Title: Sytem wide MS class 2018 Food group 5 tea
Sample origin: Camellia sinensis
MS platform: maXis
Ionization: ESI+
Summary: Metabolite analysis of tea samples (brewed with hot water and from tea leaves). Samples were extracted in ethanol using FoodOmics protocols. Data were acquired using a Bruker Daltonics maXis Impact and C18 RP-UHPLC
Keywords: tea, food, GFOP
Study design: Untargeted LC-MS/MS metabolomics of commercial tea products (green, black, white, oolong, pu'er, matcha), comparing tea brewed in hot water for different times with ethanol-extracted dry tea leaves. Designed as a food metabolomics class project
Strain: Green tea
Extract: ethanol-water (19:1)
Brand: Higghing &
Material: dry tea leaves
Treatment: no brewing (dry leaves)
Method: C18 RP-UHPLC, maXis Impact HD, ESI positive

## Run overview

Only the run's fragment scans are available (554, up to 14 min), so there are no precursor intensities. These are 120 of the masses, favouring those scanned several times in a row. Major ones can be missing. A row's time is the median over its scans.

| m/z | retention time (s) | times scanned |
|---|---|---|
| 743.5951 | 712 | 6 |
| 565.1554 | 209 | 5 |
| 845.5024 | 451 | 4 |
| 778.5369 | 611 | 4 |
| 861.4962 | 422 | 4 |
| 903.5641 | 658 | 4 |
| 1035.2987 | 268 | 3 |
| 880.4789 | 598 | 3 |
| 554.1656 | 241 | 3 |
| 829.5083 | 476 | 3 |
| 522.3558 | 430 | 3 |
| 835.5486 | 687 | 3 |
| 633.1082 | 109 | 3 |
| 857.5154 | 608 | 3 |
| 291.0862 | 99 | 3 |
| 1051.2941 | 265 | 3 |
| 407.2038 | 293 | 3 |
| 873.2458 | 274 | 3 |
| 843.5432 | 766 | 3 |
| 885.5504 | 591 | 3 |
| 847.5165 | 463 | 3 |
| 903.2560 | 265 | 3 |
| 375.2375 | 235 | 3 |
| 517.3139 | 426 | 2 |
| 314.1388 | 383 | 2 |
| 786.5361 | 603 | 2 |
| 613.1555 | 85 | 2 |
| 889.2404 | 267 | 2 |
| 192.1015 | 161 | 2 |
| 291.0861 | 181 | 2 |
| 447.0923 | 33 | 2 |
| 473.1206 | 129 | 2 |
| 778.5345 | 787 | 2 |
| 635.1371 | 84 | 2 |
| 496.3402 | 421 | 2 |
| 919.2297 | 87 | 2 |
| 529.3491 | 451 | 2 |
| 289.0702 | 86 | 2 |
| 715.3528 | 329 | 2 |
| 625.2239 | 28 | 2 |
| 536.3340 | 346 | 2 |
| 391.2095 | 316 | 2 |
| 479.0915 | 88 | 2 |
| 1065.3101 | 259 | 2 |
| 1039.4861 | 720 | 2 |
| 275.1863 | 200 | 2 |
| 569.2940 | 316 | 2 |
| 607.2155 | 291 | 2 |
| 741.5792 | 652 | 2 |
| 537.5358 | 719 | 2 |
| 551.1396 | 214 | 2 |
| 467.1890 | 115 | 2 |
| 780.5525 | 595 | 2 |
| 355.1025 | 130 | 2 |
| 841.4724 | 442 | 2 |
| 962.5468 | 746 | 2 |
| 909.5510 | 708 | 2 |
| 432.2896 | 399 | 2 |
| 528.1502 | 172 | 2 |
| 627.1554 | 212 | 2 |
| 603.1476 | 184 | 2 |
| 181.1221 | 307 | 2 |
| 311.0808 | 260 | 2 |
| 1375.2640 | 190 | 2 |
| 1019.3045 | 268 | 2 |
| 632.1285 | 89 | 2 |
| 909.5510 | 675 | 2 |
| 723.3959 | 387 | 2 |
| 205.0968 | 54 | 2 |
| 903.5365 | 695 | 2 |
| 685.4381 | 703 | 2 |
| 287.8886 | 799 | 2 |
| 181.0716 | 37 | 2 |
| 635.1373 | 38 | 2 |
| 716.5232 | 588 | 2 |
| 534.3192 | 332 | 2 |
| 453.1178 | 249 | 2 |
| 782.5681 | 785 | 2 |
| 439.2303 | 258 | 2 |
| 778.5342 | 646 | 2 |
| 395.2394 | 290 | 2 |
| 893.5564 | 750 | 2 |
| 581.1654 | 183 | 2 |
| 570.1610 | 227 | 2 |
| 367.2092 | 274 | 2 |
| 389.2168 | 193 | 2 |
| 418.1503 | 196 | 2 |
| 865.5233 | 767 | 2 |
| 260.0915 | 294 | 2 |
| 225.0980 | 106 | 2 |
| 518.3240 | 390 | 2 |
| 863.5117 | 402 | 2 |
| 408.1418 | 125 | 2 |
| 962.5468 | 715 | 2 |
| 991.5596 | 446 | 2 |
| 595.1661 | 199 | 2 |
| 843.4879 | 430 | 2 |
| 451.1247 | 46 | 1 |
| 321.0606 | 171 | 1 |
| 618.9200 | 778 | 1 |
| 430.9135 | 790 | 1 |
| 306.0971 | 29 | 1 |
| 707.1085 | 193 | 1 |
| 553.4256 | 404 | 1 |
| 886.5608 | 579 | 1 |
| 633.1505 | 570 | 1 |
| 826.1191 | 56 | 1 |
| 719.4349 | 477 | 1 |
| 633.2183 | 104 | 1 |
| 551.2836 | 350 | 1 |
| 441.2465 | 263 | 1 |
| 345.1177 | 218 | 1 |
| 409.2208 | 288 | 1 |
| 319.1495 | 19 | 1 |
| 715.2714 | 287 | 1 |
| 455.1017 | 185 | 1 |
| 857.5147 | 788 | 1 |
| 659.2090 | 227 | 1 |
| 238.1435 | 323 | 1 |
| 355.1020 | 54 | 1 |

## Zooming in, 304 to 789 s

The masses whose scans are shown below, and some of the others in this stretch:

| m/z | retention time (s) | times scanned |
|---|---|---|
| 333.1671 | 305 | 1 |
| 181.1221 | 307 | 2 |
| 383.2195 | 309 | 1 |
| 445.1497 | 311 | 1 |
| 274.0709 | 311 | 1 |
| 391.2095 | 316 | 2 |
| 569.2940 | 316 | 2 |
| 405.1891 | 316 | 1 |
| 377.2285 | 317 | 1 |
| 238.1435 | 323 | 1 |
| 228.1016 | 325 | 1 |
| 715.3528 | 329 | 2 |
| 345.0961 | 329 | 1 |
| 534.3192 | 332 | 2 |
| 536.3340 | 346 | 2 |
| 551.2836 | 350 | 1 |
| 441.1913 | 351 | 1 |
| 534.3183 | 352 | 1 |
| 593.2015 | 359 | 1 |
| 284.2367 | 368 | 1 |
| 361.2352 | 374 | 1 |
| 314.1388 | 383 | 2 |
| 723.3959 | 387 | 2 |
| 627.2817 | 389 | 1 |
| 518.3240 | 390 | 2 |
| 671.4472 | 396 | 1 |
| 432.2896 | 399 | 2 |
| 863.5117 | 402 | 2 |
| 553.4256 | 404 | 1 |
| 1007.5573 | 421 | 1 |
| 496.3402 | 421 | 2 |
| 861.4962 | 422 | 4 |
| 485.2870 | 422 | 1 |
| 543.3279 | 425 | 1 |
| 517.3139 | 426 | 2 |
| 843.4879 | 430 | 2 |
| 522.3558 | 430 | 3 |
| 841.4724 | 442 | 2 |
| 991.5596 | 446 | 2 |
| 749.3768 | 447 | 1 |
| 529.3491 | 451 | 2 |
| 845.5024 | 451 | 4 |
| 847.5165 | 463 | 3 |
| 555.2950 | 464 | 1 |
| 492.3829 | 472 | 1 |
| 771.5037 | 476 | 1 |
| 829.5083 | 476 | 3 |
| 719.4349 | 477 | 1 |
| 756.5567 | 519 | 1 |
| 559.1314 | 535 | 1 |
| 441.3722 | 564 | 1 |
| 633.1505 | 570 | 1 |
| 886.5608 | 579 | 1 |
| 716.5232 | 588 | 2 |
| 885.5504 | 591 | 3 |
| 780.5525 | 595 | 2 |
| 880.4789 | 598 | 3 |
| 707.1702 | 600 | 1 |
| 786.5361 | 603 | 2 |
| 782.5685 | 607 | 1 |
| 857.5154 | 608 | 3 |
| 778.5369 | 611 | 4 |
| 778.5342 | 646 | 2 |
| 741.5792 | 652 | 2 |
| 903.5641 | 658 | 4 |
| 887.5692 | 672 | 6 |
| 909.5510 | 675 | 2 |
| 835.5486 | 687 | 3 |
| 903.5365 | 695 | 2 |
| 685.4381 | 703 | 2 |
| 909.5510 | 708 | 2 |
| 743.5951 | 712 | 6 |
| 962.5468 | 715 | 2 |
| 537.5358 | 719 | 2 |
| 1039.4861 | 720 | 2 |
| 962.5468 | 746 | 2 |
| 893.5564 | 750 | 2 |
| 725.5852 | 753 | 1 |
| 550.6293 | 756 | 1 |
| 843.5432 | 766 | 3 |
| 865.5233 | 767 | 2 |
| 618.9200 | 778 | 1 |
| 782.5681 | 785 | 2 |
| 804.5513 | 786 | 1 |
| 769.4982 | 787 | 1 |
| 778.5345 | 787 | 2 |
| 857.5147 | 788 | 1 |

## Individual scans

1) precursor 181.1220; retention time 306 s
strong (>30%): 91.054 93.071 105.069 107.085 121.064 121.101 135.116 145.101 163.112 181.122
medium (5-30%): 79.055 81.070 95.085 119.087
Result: [M+H]+ of C11H16O2, probably Dihydroactinidiolide, CC1(C)CCCC2(C)OC(=O)C=C12. (p = 0.80).
Fragment ions:
- 181.122 C11H17O2+ precursor
- 163.112 C11H15O+ loss of H2O
- 145.101 C11H13+ loss of 2 H2O
- 135.116 C10H15+ loss of CH2O2
- 121.101 C9H13+ loss of C2H4O2
- 121.064 C8H9O+ loss of C3H8O
- 107.085 C8H11+ loss of C3H6O2
- 105.069 C8H9+ loss of C3H8O2
- 95.085 C7H11+ loss of C4H6O2
- 91.054 C7H7+ loss of C4H10O2
- 81.070 C6H9+
- 79.055 C6H7+
Possible structures for C11H16O2 [M+H]+ (probability):
- Dihydroactinidiolide, CC1(C)CCCC2(C)OC(=O)C=C12 (0.80)
- other (0.20)

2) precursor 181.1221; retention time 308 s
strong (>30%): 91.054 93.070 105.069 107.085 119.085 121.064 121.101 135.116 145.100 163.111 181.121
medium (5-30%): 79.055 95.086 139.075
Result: Level 3: C11H16O2 | [M+H]+ | Dihydroactinidiolide or isomer | C12(C)CCCC(C)(C)C1=CC(=O)O2.
Fragment ions:
- 181.121 C11H17O2+ precursor
- 163.111 C11H15O+ loss of H2O
- 145.100 C11H13+ loss of 2 H2O
- 139.075 C8H11O2+ loss of C3H6
- 135.116 C10H15+ loss of CH2O2
- 121.101 C9H13+ loss of C2H4O2
- 121.064 C8H9O+ loss of C3H8O
- 119.085 C9H11+ loss of C2H6O2
- 107.085 C8H11+ loss of C3H6O2
- 105.069 C8H9+ loss of C3H8O2
- 95.086 C7H11+ loss of C4H6O2
- 93.070 C7H9+ loss of C4H8O2
- 91.054 C7H7+ loss of C4H10O2
- 79.055 C6H7+

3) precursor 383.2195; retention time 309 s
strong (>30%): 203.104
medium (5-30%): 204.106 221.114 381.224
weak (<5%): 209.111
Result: Elutes with scan 1, and together they fit one molecule, C11H16O2, as [M+H]+ there and [2M+Na]+ here. The ion is then C22H32NaO4+.
Fragment ions:
- 221.114 C11H18NaO3+
- 203.104 C11H16NaO2+

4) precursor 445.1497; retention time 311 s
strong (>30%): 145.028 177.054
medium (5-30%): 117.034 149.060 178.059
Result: [M+H]+ of C23H24O9; best candidate, uncertain: Diferuloyl glycerol, COc1cc(C=CC(=O)OCC(O)COC(=O)C=Cc2ccc(O)c(OC)c2)ccc1O. (p = 0.61). Class: Cinnamic acids and derivatives.
Fragment ions:
- 177.054 C10H9O3+
- 149.060 C9H9O2+
- 145.028 C9H5O2+
- 117.034 C8H5O+
Possible structures for C23H24O9 [M+H]+ (probability):
- Diferuloyl glycerol, COc1cc(C=CC(=O)OCC(O)COC(=O)C=Cc2ccc(O)c(OC)c2)ccc1O (0.61)
- 1,2-diferuloyl-glycerol, COc1cc(C=CC(=O)OCC(CO)OC(=O)C=Cc2ccc(O)c(OC)c2)ccc1O (0.26)
- other (0.13)

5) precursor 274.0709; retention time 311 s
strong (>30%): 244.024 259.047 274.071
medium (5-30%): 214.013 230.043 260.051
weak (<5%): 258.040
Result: [M+H]+ of C14H11NO5; best candidate, uncertain: Flindersiamine, COc1c2ccoc2nc2c(OC)c3c(cc12)OCO3. (p = 0.61). Class: Quinolines and derivatives.
Fragment ions:
- 274.071 C14H12NO5+ precursor
- 259.047 C13H9NO5+•
- 258.040 C13H8NO5+ loss of CH4
- 230.043 C12H8NO4+ loss of C2H4O
Possible structures for C14H11NO5 [M+H]+ (probability):
- Flindersiamine, COc1c2ccoc2nc2c(OC)c3c(cc12)OCO3 (0.61)
- 5-Methoxymaculine, COc1c2c(cc3nc4occc4c(OC)c13)OCO2 (0.13)
- other (0.26)

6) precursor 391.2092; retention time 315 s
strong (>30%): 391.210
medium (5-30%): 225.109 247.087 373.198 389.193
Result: C20H32NaO6+; most likely C20H32O6 as [M+Na]+. No structure assigned.

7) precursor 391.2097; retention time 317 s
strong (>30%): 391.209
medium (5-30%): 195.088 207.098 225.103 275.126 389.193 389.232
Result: Tentative composition C20H32NaO6+.

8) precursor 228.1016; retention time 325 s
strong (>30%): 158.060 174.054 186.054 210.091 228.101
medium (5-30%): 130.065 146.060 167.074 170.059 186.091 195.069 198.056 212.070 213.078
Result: [M+H]+ of C14H13NO2, probably 2,2-dimethyl-4aH-pyrano[3,2-c]quinolin-5-one, CC1(C)C=CC2C(=O)N=c3ccccc3=C2O1. (p = 0.72).
Fragment ions:
- 228.101 C14H14NO2+ precursor
- 213.078 C13H11NO2+•
- 212.070 C13H10NO2+ loss of CH4
- 210.091 C14H12NO+ loss of H2O
- 195.069 C13H9NO+•
- 186.091 C12H12NO+ loss of C2H2O
- 186.054 C11H8NO2+ loss of C3H6
- 174.054 C10H8NO2+ loss of C4H6
- 170.059 C11H8NO+ loss of C3H6O
- 158.060 C10H8NO+ loss of C4H6O
- 146.060 C9H8NO+ loss of C5H6O
- 130.065 C9H8N+ loss of C5H6O2
Possible structures for C14H13NO2 [M+H]+ (probability):
- 2,2-dimethyl-4aH-pyrano[3,2-c]quinolin-5-one, CC1(C)C=CC2C(=O)N=c3ccccc3=C2O1 (0.72)
- other (0.28)

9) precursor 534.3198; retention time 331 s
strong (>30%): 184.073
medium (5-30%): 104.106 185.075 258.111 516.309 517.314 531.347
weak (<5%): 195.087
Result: Lipid PC 18:2 (C26H48NO8P, [M+H]+); chains and positions are not fixed. (p = 0.91).
Fragment ions:
- 516.309 C26H47NO7P+ loss of H2O
- 184.073 C5H15NO4P+
- 104.106 C5H14NO+

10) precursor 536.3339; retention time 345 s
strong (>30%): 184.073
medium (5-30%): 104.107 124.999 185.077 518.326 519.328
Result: C26H51NO8P+; most likely C26H50NO8P as [M+H]+. No structure assigned. (p = 0.79).
Fragment ions:
- 518.326 C26H49NO7P+ loss of H2O
- 184.073 C5H15NO4P+
- 124.999 C2H6O4P+
- 104.107 C5H14NO+

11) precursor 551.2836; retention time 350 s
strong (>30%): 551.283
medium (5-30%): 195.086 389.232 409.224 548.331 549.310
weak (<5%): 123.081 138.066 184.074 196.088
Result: Neutral losses: C6H10O5 to 389.232. Small ions: 123.081 C8H11O+.

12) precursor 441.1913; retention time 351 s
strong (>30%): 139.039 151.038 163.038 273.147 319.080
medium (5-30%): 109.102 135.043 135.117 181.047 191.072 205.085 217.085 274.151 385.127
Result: Tentative composition C25H29O7+. (p = 0.80).
Fragment ions:
- 385.127 C21H21O7+ loss of C4H8
- 319.080 C16H15O7+
- 273.147 C17H21O3+
- 217.085 C13H13O3+
- 205.085 C12H13O3+
- 163.038 C9H7O3+
- 151.038 C8H7O3+
- 139.039 C7H7O3+
- 135.117 C10H15+
- 135.043 C8H7O2+
- 109.102 C8H13+

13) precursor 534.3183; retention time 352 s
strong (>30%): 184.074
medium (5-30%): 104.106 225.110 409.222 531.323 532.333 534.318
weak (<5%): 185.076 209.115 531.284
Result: A weak lead: PC 18:2, C26H48NO8P, [M+H]+. (p = 0.59).
Fragment ions:
- 534.318 C26H49NO8P+ precursor
- 184.074 C5H15NO4P+
- 104.106 C5H14NO+

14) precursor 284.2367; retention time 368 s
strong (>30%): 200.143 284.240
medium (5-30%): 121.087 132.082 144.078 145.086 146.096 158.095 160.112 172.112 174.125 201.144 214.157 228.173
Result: Tentative composition C20H30N+. (p = 0.81).
Fragment ions:
- 284.240 C20H30N+ precursor
- 228.173 C16H22N+ loss of C4H8
- 200.143 C14H18N+ loss of C6H12
- 172.112 C12H14N+
- 160.112 C11H14N+
- 158.095 C11H12N+
- 146.096 C10H12N+

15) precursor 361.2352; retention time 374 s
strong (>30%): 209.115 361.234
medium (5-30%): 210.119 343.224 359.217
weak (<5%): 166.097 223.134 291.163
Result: Tentative composition C20H34NaO4+. (p = 0.89).
Fragment ions:
- 361.234 C20H34NaO4+ precursor
- 343.224 C20H32NaO3+ loss of H2O
- 209.115 C10H18NaO3+

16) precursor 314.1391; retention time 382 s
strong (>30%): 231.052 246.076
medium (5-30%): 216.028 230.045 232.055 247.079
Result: C18H20NO4+; most likely C18H19NO4 as [M+H]+. No structure assigned. (p = 1.00).
Fragment ions:
- 246.076 C13H12NO4+ loss of C5H8
- 231.052 C12H9NO4+•
- 230.045 C12H8NO4+ loss of C6H12
- 216.028 C11H6NO4+ loss of C7H14
Possible structures for C18H19NO4 [M+H]+ (probability):
- 7-Isopentenyloxy-gamma-fagarine, COc1c2ccoc2nc2c(OC)c(OCC=C(C)C)ccc12 (0.25)
- COc1ccc2c(OC)c3ccoc3nc2c1OCC=C(C)C (0.08)
- COc1cc(OCC=C(C)C)c2nc3occc3c(OC)c2c1 (0.05)
- Perfamine, COc1c2c(nc3occc13)C(CC=C(C)C)(OC)C(=O)C=C2 (0.03)
- other (0.59)

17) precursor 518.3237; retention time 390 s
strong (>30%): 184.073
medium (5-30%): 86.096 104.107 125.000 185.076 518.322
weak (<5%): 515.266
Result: lysophosphatidylcholine; LPC 18:3; C26H48NO7P; [M+H]+.
Fragment ions:
- 518.322 C26H49NO7P+ precursor
- 184.073 C5H15NO4P+
- 125.000 C2H6O4P+
- 104.107 C5H14NO+
- 86.096 C5H12N+

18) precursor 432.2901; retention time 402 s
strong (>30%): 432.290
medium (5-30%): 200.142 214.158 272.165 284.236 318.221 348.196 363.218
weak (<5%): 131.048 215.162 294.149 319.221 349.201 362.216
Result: Ranked ion formulas (unconfirmed): C29H38NO2+, score 0.73. If C29H38NO2+: assigned product ions: 348.196 C23H26NO2+, 318.221 C23H28N+, 294.149 C19H20NO2+, 284.236 C20H30N+, 272.165 C17H22NO2+, 214.158 C15H20N+, 200.142 C14H18N+, 131.048 C9H7O+.

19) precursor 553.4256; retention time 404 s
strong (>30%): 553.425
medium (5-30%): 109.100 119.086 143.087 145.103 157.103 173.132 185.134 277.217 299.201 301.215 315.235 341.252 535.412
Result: Tentative composition C36H57O4+.

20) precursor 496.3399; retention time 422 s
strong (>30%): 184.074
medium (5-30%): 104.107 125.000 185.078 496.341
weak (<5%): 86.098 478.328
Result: Level 3: LPC 16:0 | C24H50NO7P | [M+H]+. Branching and the place of the chain on the backbone are not determined.
Fragment ions:
- 496.341 C24H51NO7P+ precursor
- 478.328 C24H49NO6P+ loss of H2O
- 184.074 C5H15NO4P+
- 125.000 C2H6O4P+
- 104.107 C5H14NO+

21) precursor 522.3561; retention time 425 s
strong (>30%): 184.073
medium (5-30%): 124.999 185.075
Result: The ion is C26H53NO7P+. (p = 1.00). Class: Glycerophospholipids.
Fragment ions:
- 184.073 C5H15NO4P+
- 124.999 C2H6O4P+

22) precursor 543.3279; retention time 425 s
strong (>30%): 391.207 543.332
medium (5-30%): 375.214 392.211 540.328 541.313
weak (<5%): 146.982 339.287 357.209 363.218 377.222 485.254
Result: Tentative composition C30H48NaO7+.

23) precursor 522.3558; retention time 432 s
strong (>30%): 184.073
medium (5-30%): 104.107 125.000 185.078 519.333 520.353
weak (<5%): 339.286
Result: [M+H]+ of LPC 18:1, C26H52NO7P (rule-based lipid annotation).
Fragment ions:
- 184.073 C5H15NO4P+
- 125.000 C2H6O4P+
- 104.107 C5H14NO+

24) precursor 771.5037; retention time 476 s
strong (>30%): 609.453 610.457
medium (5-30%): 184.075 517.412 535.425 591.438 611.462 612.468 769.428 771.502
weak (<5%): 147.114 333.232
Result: Neutral losses: C6H10O5 to 609.453, C6H12O6 to 591.438.

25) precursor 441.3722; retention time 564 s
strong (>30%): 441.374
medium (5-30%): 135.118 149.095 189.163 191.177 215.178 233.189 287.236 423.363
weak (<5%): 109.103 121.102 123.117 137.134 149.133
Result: C30H49O2+; most likely C30H48O2 as [M+H]+. No structure assigned. (p = 0.94). Class: Prenol lipids.
Fragment ions:
- 441.374 C30H49O2+ precursor
- 423.363 C30H47O+ loss of H2O
- 287.236 C20H31O+
- 233.189 C16H25O+
- 215.178 C16H23+
- 189.163 C14H21+
- 149.133 C11H17+
- 149.095 C10H13O+
- 123.117 C9H15+
Possible structures for C30H48O2 [M+H]+ (probability):
- 11-oxo-beta-amyrin, CC1(C)CCC2(C)CCC3(C)C(=CC(=O)C4C5(C)CCC(O)C(C)(C)C5CCC43C)C2C1 (0.28)
- 11-oxo-alpha-amyrin, CC1CCC2(C)CCC3(C)C(=CC(=O)C4C5(C)CCC(O)C(C)(C)C5CCC43C)C2C1C (0.17)
- other (0.55)

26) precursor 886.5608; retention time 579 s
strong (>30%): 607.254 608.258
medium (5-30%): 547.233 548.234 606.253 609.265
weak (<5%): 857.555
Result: Tentative composition C55H73N4O6+. The selected precursor is its M+1 isotope peak. (p = 0.58)

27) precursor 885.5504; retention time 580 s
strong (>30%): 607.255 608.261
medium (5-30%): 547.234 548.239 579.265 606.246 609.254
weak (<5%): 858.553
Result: C55H73N4O6+; most likely C55H72N4O6 as [M+H]+. No structure assigned. (p = 0.90).
Fragment ions:
- 607.255 C35H35N4O6+
- 606.246 C35H34N4O6+•
- 547.234 C33H31N4O4+

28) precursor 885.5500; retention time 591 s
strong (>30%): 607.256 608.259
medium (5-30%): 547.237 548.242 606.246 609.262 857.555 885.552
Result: C55H73N4O6+; most likely C55H72N4O6 as [M+H]+. No structure assigned. (p = 0.89).
Fragment ions:
- 885.552 C55H73N4O6+ precursor
- 857.555 C54H73N4O5+ loss of CO
- 607.256 C35H35N4O6+
- 606.246 C35H34N4O6+•
- 548.242 C35H34NO5+
- 547.237 C35H33NO5+•

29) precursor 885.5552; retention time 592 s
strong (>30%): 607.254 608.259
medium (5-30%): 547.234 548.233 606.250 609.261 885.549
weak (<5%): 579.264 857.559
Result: C55H73N4O6+; most likely C55H72N4O6 as [M+H]+. No structure assigned. (p = 0.89).
Fragment ions:
- 885.549 C55H73N4O6+ precursor
- 857.559 C54H73N4O5+ loss of CO
- 607.254 C35H35N4O6+
- 547.234 C33H31N4O4+

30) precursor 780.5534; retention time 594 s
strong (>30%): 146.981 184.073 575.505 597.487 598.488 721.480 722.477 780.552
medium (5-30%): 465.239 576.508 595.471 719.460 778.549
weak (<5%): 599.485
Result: A weak lead: PC 34:2, C42H80NO8P, [M+Na]+. (p = 0.60).
Fragment ions:
- 721.480 C39H71NaO8P+ loss of C3H9N
- 465.239 C23H39NaO6P+
- 146.981 C2H5NaO4P+

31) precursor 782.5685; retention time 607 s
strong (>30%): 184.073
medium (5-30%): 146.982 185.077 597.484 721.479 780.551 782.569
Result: Tentative composition C44H81NO8P+. (p = 0.70).
Fragment ions:
- 782.569 C44H81NO8P+ precursor
- 184.073 C5H15NO4P+

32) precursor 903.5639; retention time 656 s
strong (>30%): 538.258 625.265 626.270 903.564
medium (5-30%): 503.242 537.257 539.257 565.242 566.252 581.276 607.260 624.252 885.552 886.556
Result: Tentative composition C55H75N4O7+. This spectrum alone may not be enough to confirm it. (p = 0.63).
Fragment ions:
- 903.564 C55H75N4O7+ precursor
- 886.556 C55H74N4O6+•
- 885.552 C55H73N4O6+ loss of H2O
- 625.265 C35H37N4O7+
- 581.276 C34H37N4O5+
- 566.252 C35H36NO6+
- 565.242 C33H33N4O5+
- 539.257 C38H35O3+
- 538.258 C34H36NO5+
- 537.257 C30H37N2O7+
Possible structures for C55H74N4O7 [M+H]+ (probability):
- C=Cc1c(C)c2cc3nc(c4c5nc(cc6[nH]c(cc1[nH]2)c(C)c6CC)C(C)=C5C(=O)OC4(O)C(=O)OC)C(CCC(=O)OCC=C(C)CCCC(C)CCCC(C)CCCC(C)C)C3C (0.10)
- other (0.90)

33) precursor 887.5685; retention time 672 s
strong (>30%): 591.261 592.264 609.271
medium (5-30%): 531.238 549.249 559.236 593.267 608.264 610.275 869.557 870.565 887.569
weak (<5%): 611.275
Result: Tentative composition C55H75N4O6+. This spectrum alone may not be enough to confirm it. (p = 0.65).
Fragment ions:
- 887.569 C55H75N4O6+ precursor
- 869.557 C55H73N4O5+ loss of H2O
- 609.271 C35H37N4O6+
- 608.264 C35H36N4O6+•
- 591.261 C35H35N4O5+
- 549.249 C33H33N4O4+
- 531.238 C33H31N4O3+
Possible structures for C55H74N4O6 [M+H]+ (probability):
- Bacteriochlorophyll B, CC=C1c2cc3[nH]c4c(c3C)C(=O)C(C(=O)OC)c4c3nc(cc4[nH]c(cc(n2)C1C)c(C(C)=O)c4C)C(C)C3CCC(=O)OCC=C(C)CCCC(C)CCCC(C)CCCC(C)C (0.10)
- C=Cc1c2[nH]c(c1C)C=C1NC(=C3c4[nH]c(c(C)c4C(=O)C3C(=O)OC)C=c3[nH]c(c(C=O)c3CC)=C2)C(CCC(=O)OCC=C(C)CCCC(C)CCCC(C)CCCC(C)C)C1C (0.03)
- other (0.87)

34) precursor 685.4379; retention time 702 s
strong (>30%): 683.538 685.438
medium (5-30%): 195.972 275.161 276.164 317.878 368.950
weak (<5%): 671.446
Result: Tentative composition C42H63NaO4P+. Another ion of the same compound would help confirm this.

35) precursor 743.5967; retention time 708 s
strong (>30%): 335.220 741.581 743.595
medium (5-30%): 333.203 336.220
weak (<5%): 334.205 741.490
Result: Tentative composition C48H80NaO4+. (p = 0.53)

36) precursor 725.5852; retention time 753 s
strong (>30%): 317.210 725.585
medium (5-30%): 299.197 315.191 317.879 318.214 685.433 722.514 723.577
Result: Ranked ion formulas (unconfirmed): C41H82NaO8+, score 0.12.

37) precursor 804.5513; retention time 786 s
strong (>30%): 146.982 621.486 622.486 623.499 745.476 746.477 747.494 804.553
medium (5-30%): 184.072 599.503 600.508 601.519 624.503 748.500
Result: A weak lead: PC 36:4, C44H80NO8P, [M+Na]+. (p = 0.59).
Fragment ions:
- 804.553 C44H80NNaO8P+ precursor
- 747.494 C41H73NaO8P+ loss of C3H7N
- 745.476 C41H71NaO8P+ loss of C3H9N
- 601.519 C39H69O4+
- 599.503 C39H67O4+
- 146.982 C2H5NaO4P+

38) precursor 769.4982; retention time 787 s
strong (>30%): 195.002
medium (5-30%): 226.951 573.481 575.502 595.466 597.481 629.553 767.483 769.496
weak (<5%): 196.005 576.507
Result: Tentative composition C40H75NaO10P+.
Fragment ions:
- 769.496 C40H75NaO10P+ precursor
- 195.002 C3H9NaO6P+

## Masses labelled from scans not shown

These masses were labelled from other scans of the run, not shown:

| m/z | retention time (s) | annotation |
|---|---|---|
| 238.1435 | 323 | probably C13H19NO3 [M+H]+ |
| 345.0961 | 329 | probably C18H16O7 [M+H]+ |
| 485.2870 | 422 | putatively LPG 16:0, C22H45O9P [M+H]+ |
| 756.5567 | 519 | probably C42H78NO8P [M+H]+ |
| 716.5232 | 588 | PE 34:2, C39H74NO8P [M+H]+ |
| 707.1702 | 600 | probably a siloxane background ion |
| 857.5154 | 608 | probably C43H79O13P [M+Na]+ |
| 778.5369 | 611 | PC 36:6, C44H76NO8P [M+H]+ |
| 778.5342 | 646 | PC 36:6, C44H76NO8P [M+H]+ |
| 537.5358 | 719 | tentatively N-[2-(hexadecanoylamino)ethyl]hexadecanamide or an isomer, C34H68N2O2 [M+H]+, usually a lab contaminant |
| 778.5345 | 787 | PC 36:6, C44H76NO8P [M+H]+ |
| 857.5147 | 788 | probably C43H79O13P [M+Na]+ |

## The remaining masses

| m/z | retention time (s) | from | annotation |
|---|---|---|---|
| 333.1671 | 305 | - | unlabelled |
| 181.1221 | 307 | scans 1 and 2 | likely Dihydroactinidiolide, C11H16O2 [M+H]+ |
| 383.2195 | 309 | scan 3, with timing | probably [2M+Na]+ of the molecule that gives 181.1221 (likely Dihydroactinidiolide) |
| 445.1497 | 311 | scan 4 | tentatively Diferuloyl glycerol, C23H24O9 [M+H]+ |
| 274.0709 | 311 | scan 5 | tentatively Flindersiamine, C14H11NO5 [M+H]+ |
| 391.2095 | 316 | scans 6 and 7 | probably C20H32O6 [M+Na]+ |
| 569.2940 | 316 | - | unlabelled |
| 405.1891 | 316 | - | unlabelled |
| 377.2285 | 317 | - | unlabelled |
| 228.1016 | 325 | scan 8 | likely 2,2-dimethyl-4aH-pyrano[3,2-c]quinolin-5-one, C14H13NO2 [M+H]+ |
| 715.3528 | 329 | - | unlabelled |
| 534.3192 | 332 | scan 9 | PC 18:2, C26H48NO8P [M+H]+ |
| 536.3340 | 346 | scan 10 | probably C26H50NO8P [M+H]+ |
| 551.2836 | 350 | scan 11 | unlabelled |
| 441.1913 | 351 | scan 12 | tentatively C25H29O7+ |
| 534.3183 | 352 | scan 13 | tentatively PC 18:2, C26H48NO8P [M+H]+ |
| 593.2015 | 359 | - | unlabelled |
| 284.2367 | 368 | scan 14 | tentatively C20H30N+ |
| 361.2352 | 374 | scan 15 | tentatively C20H34NaO4+ |
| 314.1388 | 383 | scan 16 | probably C18H19NO4 [M+H]+ |
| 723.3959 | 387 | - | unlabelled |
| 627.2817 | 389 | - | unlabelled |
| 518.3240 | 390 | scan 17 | LPC 18:3, C26H48NO7P [M+H]+ |
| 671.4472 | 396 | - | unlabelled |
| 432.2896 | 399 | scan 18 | unlabelled |
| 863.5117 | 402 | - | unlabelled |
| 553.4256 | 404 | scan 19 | tentatively C36H57O4+ |
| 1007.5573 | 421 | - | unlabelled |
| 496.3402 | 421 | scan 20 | LPC 16:0, C24H50NO7P [M+H]+ |
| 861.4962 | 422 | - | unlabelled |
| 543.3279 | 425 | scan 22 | tentatively C30H48NaO7+ |
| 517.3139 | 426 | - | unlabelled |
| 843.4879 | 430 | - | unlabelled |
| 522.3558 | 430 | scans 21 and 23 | LPC 18:1, C26H52NO7P [M+H]+ |
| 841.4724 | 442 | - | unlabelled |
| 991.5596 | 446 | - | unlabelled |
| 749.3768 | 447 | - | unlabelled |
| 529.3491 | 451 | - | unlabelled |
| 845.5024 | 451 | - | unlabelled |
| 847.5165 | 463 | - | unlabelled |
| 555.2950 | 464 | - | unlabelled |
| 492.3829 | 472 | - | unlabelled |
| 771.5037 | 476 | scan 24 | unlabelled |
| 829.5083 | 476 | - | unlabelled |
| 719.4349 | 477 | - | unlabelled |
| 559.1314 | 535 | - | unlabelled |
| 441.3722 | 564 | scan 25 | probably C30H48O2 [M+H]+ |
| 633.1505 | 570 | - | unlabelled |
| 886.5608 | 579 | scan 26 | perhaps an isotope peak of C55H73N4O6+ |
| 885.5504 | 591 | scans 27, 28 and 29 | probably C55H72N4O6 [M+H]+ |
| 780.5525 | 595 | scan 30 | tentatively PC 34:2, C42H80NO8P [M+Na]+ |
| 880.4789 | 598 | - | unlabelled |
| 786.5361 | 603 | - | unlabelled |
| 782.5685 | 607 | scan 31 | tentatively C44H81NO8P+ |
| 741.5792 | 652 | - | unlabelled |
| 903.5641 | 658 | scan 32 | tentatively C55H75N4O7+ |
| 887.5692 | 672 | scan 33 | tentatively C55H75N4O6+ |
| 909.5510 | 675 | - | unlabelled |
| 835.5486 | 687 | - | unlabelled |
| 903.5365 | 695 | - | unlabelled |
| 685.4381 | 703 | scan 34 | tentatively C42H63NaO4P+ |
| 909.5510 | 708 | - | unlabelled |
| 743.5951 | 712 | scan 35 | tentatively C48H80NaO4+ |
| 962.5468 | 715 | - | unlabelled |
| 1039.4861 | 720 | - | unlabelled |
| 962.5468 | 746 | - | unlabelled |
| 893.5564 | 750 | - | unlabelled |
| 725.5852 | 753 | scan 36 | unlabelled |
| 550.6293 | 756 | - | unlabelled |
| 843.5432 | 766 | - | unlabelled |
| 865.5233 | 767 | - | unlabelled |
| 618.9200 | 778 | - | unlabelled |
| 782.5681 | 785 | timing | probably [M+H]+ of the molecule that gives 804.5513 (tentatively PC 36:4) |
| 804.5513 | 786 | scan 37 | tentatively PC 36:4, C44H80NO8P [M+Na]+ |
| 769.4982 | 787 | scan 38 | tentatively C40H75NaO10P+ |

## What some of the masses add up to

- At 307 s, 2 masses probably come from one molecule, likely Dihydroactinidiolide (C11H16O2): 181.1221 [M+H]+ and 383.2195 [2M+Na]+.
- At 786 s, 2 masses probably come from one molecule, tentatively PC 36:4 (C44H80NO8P): 804.5513 [M+Na]+ and 782.5681 [M+H]+.